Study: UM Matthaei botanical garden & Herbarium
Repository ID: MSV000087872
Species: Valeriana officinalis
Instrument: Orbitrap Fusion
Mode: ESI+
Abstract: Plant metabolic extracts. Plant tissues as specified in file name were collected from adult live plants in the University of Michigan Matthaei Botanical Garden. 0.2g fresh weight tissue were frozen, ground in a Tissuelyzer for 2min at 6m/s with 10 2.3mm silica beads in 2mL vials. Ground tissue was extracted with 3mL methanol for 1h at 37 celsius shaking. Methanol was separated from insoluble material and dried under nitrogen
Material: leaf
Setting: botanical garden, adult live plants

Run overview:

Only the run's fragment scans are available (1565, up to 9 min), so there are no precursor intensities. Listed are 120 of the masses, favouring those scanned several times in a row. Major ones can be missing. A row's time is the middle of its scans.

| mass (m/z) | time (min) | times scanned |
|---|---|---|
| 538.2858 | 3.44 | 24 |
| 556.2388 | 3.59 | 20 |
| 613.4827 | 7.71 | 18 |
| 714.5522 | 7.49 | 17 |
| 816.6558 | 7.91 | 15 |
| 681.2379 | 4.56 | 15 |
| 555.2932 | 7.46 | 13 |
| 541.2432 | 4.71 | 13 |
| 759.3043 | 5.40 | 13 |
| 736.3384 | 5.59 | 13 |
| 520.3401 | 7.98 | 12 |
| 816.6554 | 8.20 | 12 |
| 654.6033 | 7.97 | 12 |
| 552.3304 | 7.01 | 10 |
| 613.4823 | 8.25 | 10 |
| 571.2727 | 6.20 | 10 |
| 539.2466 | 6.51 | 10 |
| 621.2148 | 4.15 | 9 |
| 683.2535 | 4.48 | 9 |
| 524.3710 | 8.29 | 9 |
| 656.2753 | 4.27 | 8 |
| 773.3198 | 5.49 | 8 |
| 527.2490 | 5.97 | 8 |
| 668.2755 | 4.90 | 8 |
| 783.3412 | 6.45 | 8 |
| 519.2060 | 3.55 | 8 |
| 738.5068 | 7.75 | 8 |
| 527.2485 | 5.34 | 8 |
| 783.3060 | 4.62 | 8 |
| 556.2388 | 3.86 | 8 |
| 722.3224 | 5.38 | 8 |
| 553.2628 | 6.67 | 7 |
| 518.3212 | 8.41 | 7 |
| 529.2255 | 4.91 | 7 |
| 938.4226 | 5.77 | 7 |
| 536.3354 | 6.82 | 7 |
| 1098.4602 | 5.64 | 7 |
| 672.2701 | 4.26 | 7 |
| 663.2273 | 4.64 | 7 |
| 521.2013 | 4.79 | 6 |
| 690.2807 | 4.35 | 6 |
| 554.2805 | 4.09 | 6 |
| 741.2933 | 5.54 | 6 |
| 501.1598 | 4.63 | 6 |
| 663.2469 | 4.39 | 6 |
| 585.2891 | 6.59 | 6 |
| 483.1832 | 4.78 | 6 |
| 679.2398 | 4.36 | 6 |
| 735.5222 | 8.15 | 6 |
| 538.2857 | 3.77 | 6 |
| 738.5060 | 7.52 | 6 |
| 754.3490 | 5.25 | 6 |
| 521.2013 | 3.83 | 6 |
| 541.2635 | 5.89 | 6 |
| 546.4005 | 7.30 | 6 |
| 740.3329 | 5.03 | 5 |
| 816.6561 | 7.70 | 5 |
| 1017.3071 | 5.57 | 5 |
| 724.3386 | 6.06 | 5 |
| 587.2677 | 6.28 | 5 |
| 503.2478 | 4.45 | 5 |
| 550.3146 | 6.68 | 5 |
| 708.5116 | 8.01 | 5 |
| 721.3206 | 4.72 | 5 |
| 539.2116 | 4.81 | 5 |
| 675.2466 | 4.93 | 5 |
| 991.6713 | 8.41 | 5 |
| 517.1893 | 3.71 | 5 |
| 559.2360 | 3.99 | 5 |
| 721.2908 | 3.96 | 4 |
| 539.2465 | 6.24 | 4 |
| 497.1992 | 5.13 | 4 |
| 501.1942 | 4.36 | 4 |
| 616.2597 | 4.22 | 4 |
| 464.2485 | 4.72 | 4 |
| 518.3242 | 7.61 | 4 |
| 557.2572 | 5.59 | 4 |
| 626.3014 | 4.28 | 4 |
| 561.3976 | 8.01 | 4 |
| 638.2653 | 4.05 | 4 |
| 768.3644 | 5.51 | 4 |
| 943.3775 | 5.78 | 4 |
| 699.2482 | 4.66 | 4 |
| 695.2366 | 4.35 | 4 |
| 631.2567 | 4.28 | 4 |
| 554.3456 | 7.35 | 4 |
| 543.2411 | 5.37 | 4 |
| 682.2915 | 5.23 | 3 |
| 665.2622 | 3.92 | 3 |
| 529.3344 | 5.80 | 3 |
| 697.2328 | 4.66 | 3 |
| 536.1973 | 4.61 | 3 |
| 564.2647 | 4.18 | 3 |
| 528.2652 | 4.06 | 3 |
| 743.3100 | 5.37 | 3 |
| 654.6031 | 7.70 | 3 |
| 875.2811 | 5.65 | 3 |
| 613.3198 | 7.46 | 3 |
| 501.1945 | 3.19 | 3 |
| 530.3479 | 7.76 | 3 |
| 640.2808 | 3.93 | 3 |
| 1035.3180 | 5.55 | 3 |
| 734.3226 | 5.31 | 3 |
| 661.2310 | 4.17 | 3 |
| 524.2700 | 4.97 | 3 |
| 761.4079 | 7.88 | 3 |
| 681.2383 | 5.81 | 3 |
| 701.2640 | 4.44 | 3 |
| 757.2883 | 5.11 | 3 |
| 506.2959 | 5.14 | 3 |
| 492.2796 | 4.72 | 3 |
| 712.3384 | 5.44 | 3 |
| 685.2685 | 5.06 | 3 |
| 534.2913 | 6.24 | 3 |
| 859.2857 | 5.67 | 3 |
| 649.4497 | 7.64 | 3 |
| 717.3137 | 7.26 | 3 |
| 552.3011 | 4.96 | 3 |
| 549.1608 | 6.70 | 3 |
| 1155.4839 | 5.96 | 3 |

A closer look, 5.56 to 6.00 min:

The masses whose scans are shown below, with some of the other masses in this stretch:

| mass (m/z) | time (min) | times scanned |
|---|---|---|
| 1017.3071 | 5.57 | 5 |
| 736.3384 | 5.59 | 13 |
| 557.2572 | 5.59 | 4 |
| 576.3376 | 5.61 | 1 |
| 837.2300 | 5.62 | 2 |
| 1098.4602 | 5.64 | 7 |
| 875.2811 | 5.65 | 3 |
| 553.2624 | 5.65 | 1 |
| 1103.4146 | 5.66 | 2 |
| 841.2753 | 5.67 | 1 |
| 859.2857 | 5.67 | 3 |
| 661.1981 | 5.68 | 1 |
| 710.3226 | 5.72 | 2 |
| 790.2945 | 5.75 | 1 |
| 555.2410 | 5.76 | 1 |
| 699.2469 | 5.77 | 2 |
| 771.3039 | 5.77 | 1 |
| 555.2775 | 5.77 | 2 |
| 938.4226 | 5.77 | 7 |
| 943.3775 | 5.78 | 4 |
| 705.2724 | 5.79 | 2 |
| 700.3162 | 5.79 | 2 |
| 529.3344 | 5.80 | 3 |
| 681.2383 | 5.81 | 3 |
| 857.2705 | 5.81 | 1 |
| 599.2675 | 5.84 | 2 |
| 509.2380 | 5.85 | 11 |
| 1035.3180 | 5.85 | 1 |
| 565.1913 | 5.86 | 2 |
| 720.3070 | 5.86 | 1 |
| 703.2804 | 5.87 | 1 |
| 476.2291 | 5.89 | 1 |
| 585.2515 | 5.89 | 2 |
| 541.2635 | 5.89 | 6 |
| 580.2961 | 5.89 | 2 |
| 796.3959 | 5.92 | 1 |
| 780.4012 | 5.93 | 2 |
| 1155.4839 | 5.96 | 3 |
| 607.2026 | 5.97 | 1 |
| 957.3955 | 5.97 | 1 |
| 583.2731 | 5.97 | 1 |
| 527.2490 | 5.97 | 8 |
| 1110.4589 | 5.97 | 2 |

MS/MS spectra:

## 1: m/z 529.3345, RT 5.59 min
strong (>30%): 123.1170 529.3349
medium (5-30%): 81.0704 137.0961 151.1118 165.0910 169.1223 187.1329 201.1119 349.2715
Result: Mass differences fit C6H12O6 to 349.2715. Fragments with one fitting formula: 123.1170 C9H15+, 81.0704 C6H9+. Tentative formulas, best first: C26H50NaO9+ 0.18. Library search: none.

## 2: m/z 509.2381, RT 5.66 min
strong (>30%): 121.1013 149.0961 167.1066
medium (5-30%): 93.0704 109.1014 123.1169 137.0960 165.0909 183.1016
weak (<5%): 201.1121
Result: The ion is C26H37O10+.
Peaks: 93.0704 C7H9+; 109.1014 C8H13+; 121.1013 C9H13+; 123.1169 C9H15+; 137.0960 C9H13O+; 149.0961 C10H13O+; 165.0909 C10H13O2+; 167.1066 C10H15O2+; 183.1016 C10H15O3+; 201.1121 C10H17O4+

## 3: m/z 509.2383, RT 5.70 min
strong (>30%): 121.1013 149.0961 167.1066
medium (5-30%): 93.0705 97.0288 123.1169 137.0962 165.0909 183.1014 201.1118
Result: The ion is C26H37O10+.
Peaks: 93.0705 C7H9+; 97.0288 C5H5O2+; 121.1013 C9H13+; 123.1169 C9H15+; 137.0962 C9H13O+; 149.0961 C10H13O+; 165.0909 C10H13O2+; 167.1066 C10H15O2+; 183.1014 C10H15O3+

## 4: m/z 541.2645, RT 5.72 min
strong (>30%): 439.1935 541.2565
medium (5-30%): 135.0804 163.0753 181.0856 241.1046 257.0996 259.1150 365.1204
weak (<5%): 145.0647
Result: Likely formula C25H42O11 ([M+Na]+, ion C25H42NaO11+).

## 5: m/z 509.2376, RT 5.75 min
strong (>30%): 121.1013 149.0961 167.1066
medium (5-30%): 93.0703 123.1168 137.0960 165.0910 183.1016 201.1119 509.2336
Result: The ion is C26H37O10+.
Peaks: 93.0703 C7H9+; 121.1013 C9H13+; 123.1168 C9H15+; 137.0960 C9H13O+; 149.0961 C10H13O+; 165.0910 C10H13O2+; 167.1066 C10H15O2+; 183.1016 C10H15O3+

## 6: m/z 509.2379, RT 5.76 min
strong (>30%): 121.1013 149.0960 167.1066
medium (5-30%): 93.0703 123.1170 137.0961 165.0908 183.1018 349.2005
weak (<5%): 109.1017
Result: The ion is C26H37O10+.
Peaks: 93.0703 C7H9+; 109.1017 C8H13+; 121.1013 C9H13+; 123.1170 C9H15+; 137.0961 C9H13O+; 149.0960 C10H13O+; 165.0908 C10H13O2+; 167.1066 C10H15O2+; 183.1018 C10H15O3+

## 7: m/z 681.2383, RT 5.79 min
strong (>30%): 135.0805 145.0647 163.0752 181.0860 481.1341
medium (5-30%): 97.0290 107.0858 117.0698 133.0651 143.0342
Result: The ion is C32H41O16+.
Peaks: 97.0290 C5H5O2+; 107.0858 C8H11+; 117.0698 C9H9+; 133.0651 C9H9O+; 135.0805 C9H11O+; 143.0342 C6H7O4+; 145.0647 C10H9O+; 163.0752 C10H11O2+; 181.0860 C10H13O3+; 481.1341 C22H25O12+

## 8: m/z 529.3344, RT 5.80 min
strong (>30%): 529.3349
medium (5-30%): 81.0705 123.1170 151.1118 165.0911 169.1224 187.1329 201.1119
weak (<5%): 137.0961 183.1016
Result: Fragments with one fitting formula: 123.1170 C9H15+, 81.0705 C6H9+. No formula scored well. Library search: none.

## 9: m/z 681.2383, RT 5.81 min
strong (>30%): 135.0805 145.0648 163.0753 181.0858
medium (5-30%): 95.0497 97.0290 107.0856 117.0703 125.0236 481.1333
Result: The ion is C32H41O16+.
Peaks: 95.0497 C6H7O+; 97.0290 C5H5O2+; 107.0856 C8H11+; 117.0703 C9H9+; 125.0236 C6H5O3+; 135.0805 C9H11O+; 145.0648 C10H9O+; 163.0753 C10H11O2+; 181.0858 C10H13O3+

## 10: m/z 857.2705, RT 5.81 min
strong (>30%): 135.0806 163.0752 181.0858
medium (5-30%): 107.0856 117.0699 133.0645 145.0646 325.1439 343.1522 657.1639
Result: Tentative composition C38H49O22+.
Peaks: 107.0856 C8H11+; 117.0699 C9H9+; 133.0645 C9H9O+; 135.0806 C9H11O+; 145.0646 C10H9O+; 163.0752 C10H11O2+; 181.0858 C10H13O3+; 325.1439 C20H21O4+

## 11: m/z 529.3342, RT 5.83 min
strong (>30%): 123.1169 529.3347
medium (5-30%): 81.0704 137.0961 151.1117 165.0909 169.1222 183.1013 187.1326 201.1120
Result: Fragments with one fitting formula: 123.1169 C9H15+, 81.0704 C6H9+. No formula scored well. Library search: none.

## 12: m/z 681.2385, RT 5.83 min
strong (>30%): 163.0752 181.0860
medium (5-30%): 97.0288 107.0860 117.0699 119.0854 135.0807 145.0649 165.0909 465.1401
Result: The ion is C32H41O16+.
Peaks: 97.0288 C5H5O2+; 107.0860 C8H11+; 117.0699 C9H9+; 119.0854 C9H11+; 135.0807 C9H11O+; 145.0649 C10H9O+; 163.0752 C10H11O2+; 165.0909 C10H13O2+; 181.0860 C10H13O3+; 465.1401 C22H25O11+

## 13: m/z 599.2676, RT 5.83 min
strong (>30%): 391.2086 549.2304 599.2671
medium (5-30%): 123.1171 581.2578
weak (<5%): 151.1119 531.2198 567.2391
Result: Tentative composition C27H44NaO13+.

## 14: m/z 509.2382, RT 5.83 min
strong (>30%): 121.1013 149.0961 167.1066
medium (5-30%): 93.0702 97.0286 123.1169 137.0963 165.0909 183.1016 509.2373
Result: The ion is C26H37O10+.
Peaks: 93.0702 C7H9+; 97.0286 C5H5O2+; 121.1013 C9H13+; 123.1169 C9H15+; 137.0963 C9H13O+; 149.0961 C10H13O+; 165.0909 C10H13O2+; 167.1066 C10H15O2+; 183.1016 C10H15O3+; 509.2373 C26H37O10+ (precursor)

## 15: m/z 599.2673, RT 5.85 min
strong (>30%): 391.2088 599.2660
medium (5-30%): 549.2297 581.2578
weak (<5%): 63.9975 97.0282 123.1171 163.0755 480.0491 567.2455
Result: Formula only (level 4): C27H35FN10O3S, [M+H]+.
Peaks: 97.0282 C5H5O2+; 123.1171 C9H15+; 163.0755 C10H11O2+; 549.2297 C26H31N9O3S+•; 567.2455 C26H32FN10O2S+ (CH4O lost); 581.2578 C27H34FN10O2S+ (H2O lost); 599.2660 C27H36FN10O3S+ (precursor)

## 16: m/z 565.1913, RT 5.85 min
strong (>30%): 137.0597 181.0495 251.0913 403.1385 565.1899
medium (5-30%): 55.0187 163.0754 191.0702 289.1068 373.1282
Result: Mass differences fit C6H10O5 to 403.1385. Fragments with one fitting formula: 55.0187 C3H3O+. No formula scored well. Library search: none.

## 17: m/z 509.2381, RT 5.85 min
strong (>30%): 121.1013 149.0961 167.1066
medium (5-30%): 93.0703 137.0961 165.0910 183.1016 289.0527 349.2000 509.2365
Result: The ion is C26H37O10+.
Peaks: 93.0703 C7H9+; 121.1013 C9H13+; 137.0961 C9H13O+; 149.0961 C10H13O+; 165.0910 C10H13O2+; 167.1066 C10H15O2+; 183.1016 C10H15O3+; 509.2365 C26H37O10+ (precursor)

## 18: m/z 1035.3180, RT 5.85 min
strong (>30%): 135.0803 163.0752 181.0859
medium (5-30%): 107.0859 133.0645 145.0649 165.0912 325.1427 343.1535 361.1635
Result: Fragments with one fitting formula: 107.0859 C8H11+. No formula scored well. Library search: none.

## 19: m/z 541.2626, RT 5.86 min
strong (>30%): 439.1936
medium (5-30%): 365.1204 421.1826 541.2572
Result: Likely formula C25H42O11 ([M+Na]+, ion C25H42NaO11+).

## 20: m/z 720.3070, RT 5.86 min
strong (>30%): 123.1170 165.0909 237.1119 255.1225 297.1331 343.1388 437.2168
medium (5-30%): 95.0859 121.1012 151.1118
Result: Tentative composition C32H50NO17+.
Peaks: 95.0859 C7H11+; 121.1012 C9H13+; 123.1170 C9H15+; 151.1118 C10H15O+; 165.0909 C10H13O2+; 343.1388 C16H23O8+; 437.2168 C23H33O8+

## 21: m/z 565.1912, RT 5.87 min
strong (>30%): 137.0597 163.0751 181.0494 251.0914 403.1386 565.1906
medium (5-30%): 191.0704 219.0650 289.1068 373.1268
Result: The ion is C27H33O13+. Likely class: Lignan glycosides.
Peaks: 137.0597 C8H9O2+; 163.0751 C10H11O2+; 181.0494 C9H9O4+; 191.0704 C11H11O3+; 219.0650 C12H11O4+; 251.0914 C13H15O5+; 403.1386 C21H23O8+; 565.1906 C27H33O13+ (precursor)

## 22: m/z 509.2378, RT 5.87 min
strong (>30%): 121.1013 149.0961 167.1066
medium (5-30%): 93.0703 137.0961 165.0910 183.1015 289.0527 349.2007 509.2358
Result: The ion is C26H37O10+.
Peaks: 93.0703 C7H9+; 121.1013 C9H13+; 137.0961 C9H13O+; 149.0961 C10H13O+; 165.0910 C10H13O2+; 167.1066 C10H15O2+; 183.1015 C10H15O3+; 509.2358 C26H37O10+ (precursor)

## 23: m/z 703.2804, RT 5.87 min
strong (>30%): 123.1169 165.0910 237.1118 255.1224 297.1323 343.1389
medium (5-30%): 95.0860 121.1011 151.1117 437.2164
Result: Tentative composition C32H47O17+.
Peaks: 95.0860 C7H11+; 121.1011 C9H13+; 123.1169 C9H15+; 151.1117 C10H15O+; 165.0910 C10H13O2+; 343.1389 C16H23O8+

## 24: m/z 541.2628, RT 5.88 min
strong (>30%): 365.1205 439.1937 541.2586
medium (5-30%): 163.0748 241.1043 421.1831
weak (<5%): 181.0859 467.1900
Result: Likely formula C25H42O11 ([M+Na]+, ion C25H42NaO11+). Likely class: Prenol lipids.
Peaks: 181.0859 C10H13O3+; 421.1831 C20H30NaO8+; 439.1937 C20H32NaO9+; 467.1900 C21H32NaO10+ (C4H10O lost); 541.2586 C25H42NaO11+ (precursor)

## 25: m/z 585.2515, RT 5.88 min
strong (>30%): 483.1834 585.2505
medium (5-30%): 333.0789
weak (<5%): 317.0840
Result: The ion is C26H42NaO13+. This ion alone may not settle the call.

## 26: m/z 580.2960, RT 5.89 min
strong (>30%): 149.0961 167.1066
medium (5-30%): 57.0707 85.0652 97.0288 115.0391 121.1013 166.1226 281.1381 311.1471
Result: Likely formula C26H42O13 ([M+NH4]+, ion C26H46NO13+).
Peaks: 57.0707 C4H9+; 85.0652 C5H9O+; 97.0288 C5H5O2+; 115.0391 C5H7O3+; 121.1013 C9H13+; 149.0961 C10H13O+; 166.1226 C10H16NO+; 167.1066 C10H15O2+
Possible structures for C26H42O13 [M+NH4]+ (probability): C=CC(C)(CCC=C(C)C(=O)O)OC1OCC(OC(=O)C(C)CC)C(OC2OC(CO)C(O)C(O)C2O)C1O, p=13%; CC(C)CC(=O)OC1OC=C(COC2OC(COC3OCC(O)(CO)C3O)C(O)C(O)C2O)C2CCC(C)C12 (in silico), p=3%; something else, p=84%

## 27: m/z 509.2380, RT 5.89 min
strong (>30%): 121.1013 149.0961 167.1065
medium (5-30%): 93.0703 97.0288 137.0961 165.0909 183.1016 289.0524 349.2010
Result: The ion is C26H37O10+.
Peaks: 93.0703 C7H9+; 97.0288 C5H5O2+; 121.1013 C9H13+; 137.0961 C9H13O+; 149.0961 C10H13O+; 165.0909 C10H13O2+; 167.1065 C10H15O2+; 183.1016 C10H15O3+; 349.2010 C20H29O5+

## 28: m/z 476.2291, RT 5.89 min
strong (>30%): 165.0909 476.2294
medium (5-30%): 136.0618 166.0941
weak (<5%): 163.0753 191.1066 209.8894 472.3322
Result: No formula scored well. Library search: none.

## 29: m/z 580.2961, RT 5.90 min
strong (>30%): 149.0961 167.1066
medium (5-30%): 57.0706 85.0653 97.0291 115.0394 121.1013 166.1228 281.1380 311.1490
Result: Likely formula C26H42O13 ([M+NH4]+, ion C26H46NO13+).
Peaks: 57.0706 C4H9+; 85.0653 C5H9O+; 97.0291 C5H5O2+; 115.0394 C5H7O3+; 121.1013 C9H13+; 149.0961 C10H13O+; 166.1228 C10H16NO+; 167.1066 C10H15O2+; 311.1490 C16H23O6+
Possible structures for C26H42O13 [M+NH4]+ (probability): C=CC(C)(CCC=C(C)C(=O)O)OC1OCC(OC(=O)C(C)CC)C(OC2OC(CO)C(O)C(O)C2O)C1O, p=13%; CC(C)CC(=O)OC1OC=C(COC2OC(COC3OCC(O)(CO)C3O)C(O)C(O)C2O)C2CCC(C)C12 (in silico), p=3%; something else, p=84%

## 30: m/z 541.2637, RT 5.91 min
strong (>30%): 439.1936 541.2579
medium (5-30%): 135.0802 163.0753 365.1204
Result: Likely formula C25H42O11 ([M+Na]+, ion C25H42NaO11+).

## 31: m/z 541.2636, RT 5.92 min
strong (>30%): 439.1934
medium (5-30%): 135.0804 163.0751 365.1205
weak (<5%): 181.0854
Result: Likely formula C25H42O11 ([M+Na]+, ion C25H42NaO11+).

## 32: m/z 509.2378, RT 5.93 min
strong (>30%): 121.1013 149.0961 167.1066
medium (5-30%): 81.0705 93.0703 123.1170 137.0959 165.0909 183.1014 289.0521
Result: The ion is C26H37O10+.
Peaks: 81.0705 C6H9+; 93.0703 C7H9+; 121.1013 C9H13+; 123.1170 C9H15+; 137.0959 C9H13O+; 149.0961 C10H13O+; 165.0909 C10H13O2+; 167.1066 C10H15O2+; 183.1014 C10H15O3+

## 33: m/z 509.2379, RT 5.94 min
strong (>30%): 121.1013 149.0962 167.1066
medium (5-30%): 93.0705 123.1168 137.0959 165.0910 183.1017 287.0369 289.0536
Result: The ion is C26H37O10+.
Peaks: 93.0705 C7H9+; 121.1013 C9H13+; 123.1168 C9H15+; 137.0959 C9H13O+; 149.0962 C10H13O+; 165.0910 C10H13O2+; 167.1066 C10H15O2+; 183.1017 C10H15O3+

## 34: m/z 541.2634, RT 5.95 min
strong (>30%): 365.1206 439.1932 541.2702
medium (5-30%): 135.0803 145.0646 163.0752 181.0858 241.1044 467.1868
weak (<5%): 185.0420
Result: Likely formula C25H42O11 ([M+Na]+, ion C25H42NaO11+).

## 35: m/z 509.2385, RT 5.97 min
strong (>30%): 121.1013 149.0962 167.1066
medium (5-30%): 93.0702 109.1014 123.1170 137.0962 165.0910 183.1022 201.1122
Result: The ion is C26H37O10+.
Peaks: 93.0702 C7H9+; 109.1014 C8H13+; 121.1013 C9H13+; 123.1170 C9H15+; 137.0962 C9H13O+; 149.0962 C10H13O+; 165.0910 C10H13O2+; 167.1066 C10H15O2+; 183.1022 C10H15O3+; 201.1122 C10H17O4+

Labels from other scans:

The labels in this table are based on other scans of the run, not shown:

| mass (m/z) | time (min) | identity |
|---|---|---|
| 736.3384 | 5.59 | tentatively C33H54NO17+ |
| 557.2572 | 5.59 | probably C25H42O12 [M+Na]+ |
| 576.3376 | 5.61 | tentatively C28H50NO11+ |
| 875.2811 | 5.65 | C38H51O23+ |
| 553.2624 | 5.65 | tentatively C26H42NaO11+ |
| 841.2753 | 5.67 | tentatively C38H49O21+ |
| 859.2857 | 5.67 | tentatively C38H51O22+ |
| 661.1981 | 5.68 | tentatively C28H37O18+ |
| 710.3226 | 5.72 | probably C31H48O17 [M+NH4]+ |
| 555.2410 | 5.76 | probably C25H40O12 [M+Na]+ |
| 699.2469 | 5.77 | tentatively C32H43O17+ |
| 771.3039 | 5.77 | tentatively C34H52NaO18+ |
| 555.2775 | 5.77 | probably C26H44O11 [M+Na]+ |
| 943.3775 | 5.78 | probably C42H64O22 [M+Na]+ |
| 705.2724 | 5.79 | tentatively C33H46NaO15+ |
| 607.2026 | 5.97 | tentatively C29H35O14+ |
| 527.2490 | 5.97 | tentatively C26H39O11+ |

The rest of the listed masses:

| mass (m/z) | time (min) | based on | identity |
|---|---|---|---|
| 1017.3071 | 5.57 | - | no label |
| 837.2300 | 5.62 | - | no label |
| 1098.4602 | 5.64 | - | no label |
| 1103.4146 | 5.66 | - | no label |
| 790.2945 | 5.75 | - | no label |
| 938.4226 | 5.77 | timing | probably [M+NH4]+ of the molecule that gives 943.3775 (C42H64O22) |
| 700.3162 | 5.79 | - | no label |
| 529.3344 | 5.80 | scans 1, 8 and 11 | no label |
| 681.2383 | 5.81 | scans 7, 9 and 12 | C32H41O16+ |
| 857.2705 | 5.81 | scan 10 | tentatively C38H49O22+ |
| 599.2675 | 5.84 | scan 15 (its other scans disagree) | probably C27H35FN10O3S [M+H]+ |
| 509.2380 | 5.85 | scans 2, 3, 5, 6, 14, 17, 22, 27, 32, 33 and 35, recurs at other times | C26H37O10+ (perhaps background, or a peak's tail) |
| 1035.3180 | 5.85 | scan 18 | no label |
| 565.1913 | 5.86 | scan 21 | C27H33O13+ |
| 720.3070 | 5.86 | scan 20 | tentatively C32H50NO17+ |
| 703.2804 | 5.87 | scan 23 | tentatively C32H47O17+ |
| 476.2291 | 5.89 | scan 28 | no label |
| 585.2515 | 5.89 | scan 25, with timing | probably [M+Na]+ of the molecule that gives 580.2961 (C26H42O13) |
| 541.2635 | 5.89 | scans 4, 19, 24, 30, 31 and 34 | probably C25H42O11 [M+Na]+ |
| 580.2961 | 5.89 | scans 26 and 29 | probably C26H42O13 [M+NH4]+ |
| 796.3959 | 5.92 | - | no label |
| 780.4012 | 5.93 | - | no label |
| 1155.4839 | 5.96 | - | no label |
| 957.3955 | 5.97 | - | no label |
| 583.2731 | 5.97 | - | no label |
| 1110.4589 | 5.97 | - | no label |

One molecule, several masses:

- At 5.78 min, 2 masses probably come from one molecule, C42H64O22: 943.3775 [M+Na]+ and 938.4226 [M+NH4]+.
- At 5.89 min, 2 masses probably come from one molecule, C26H42O13: 580.2961 [M+NH4]+ and 585.2515 [M+Na]+.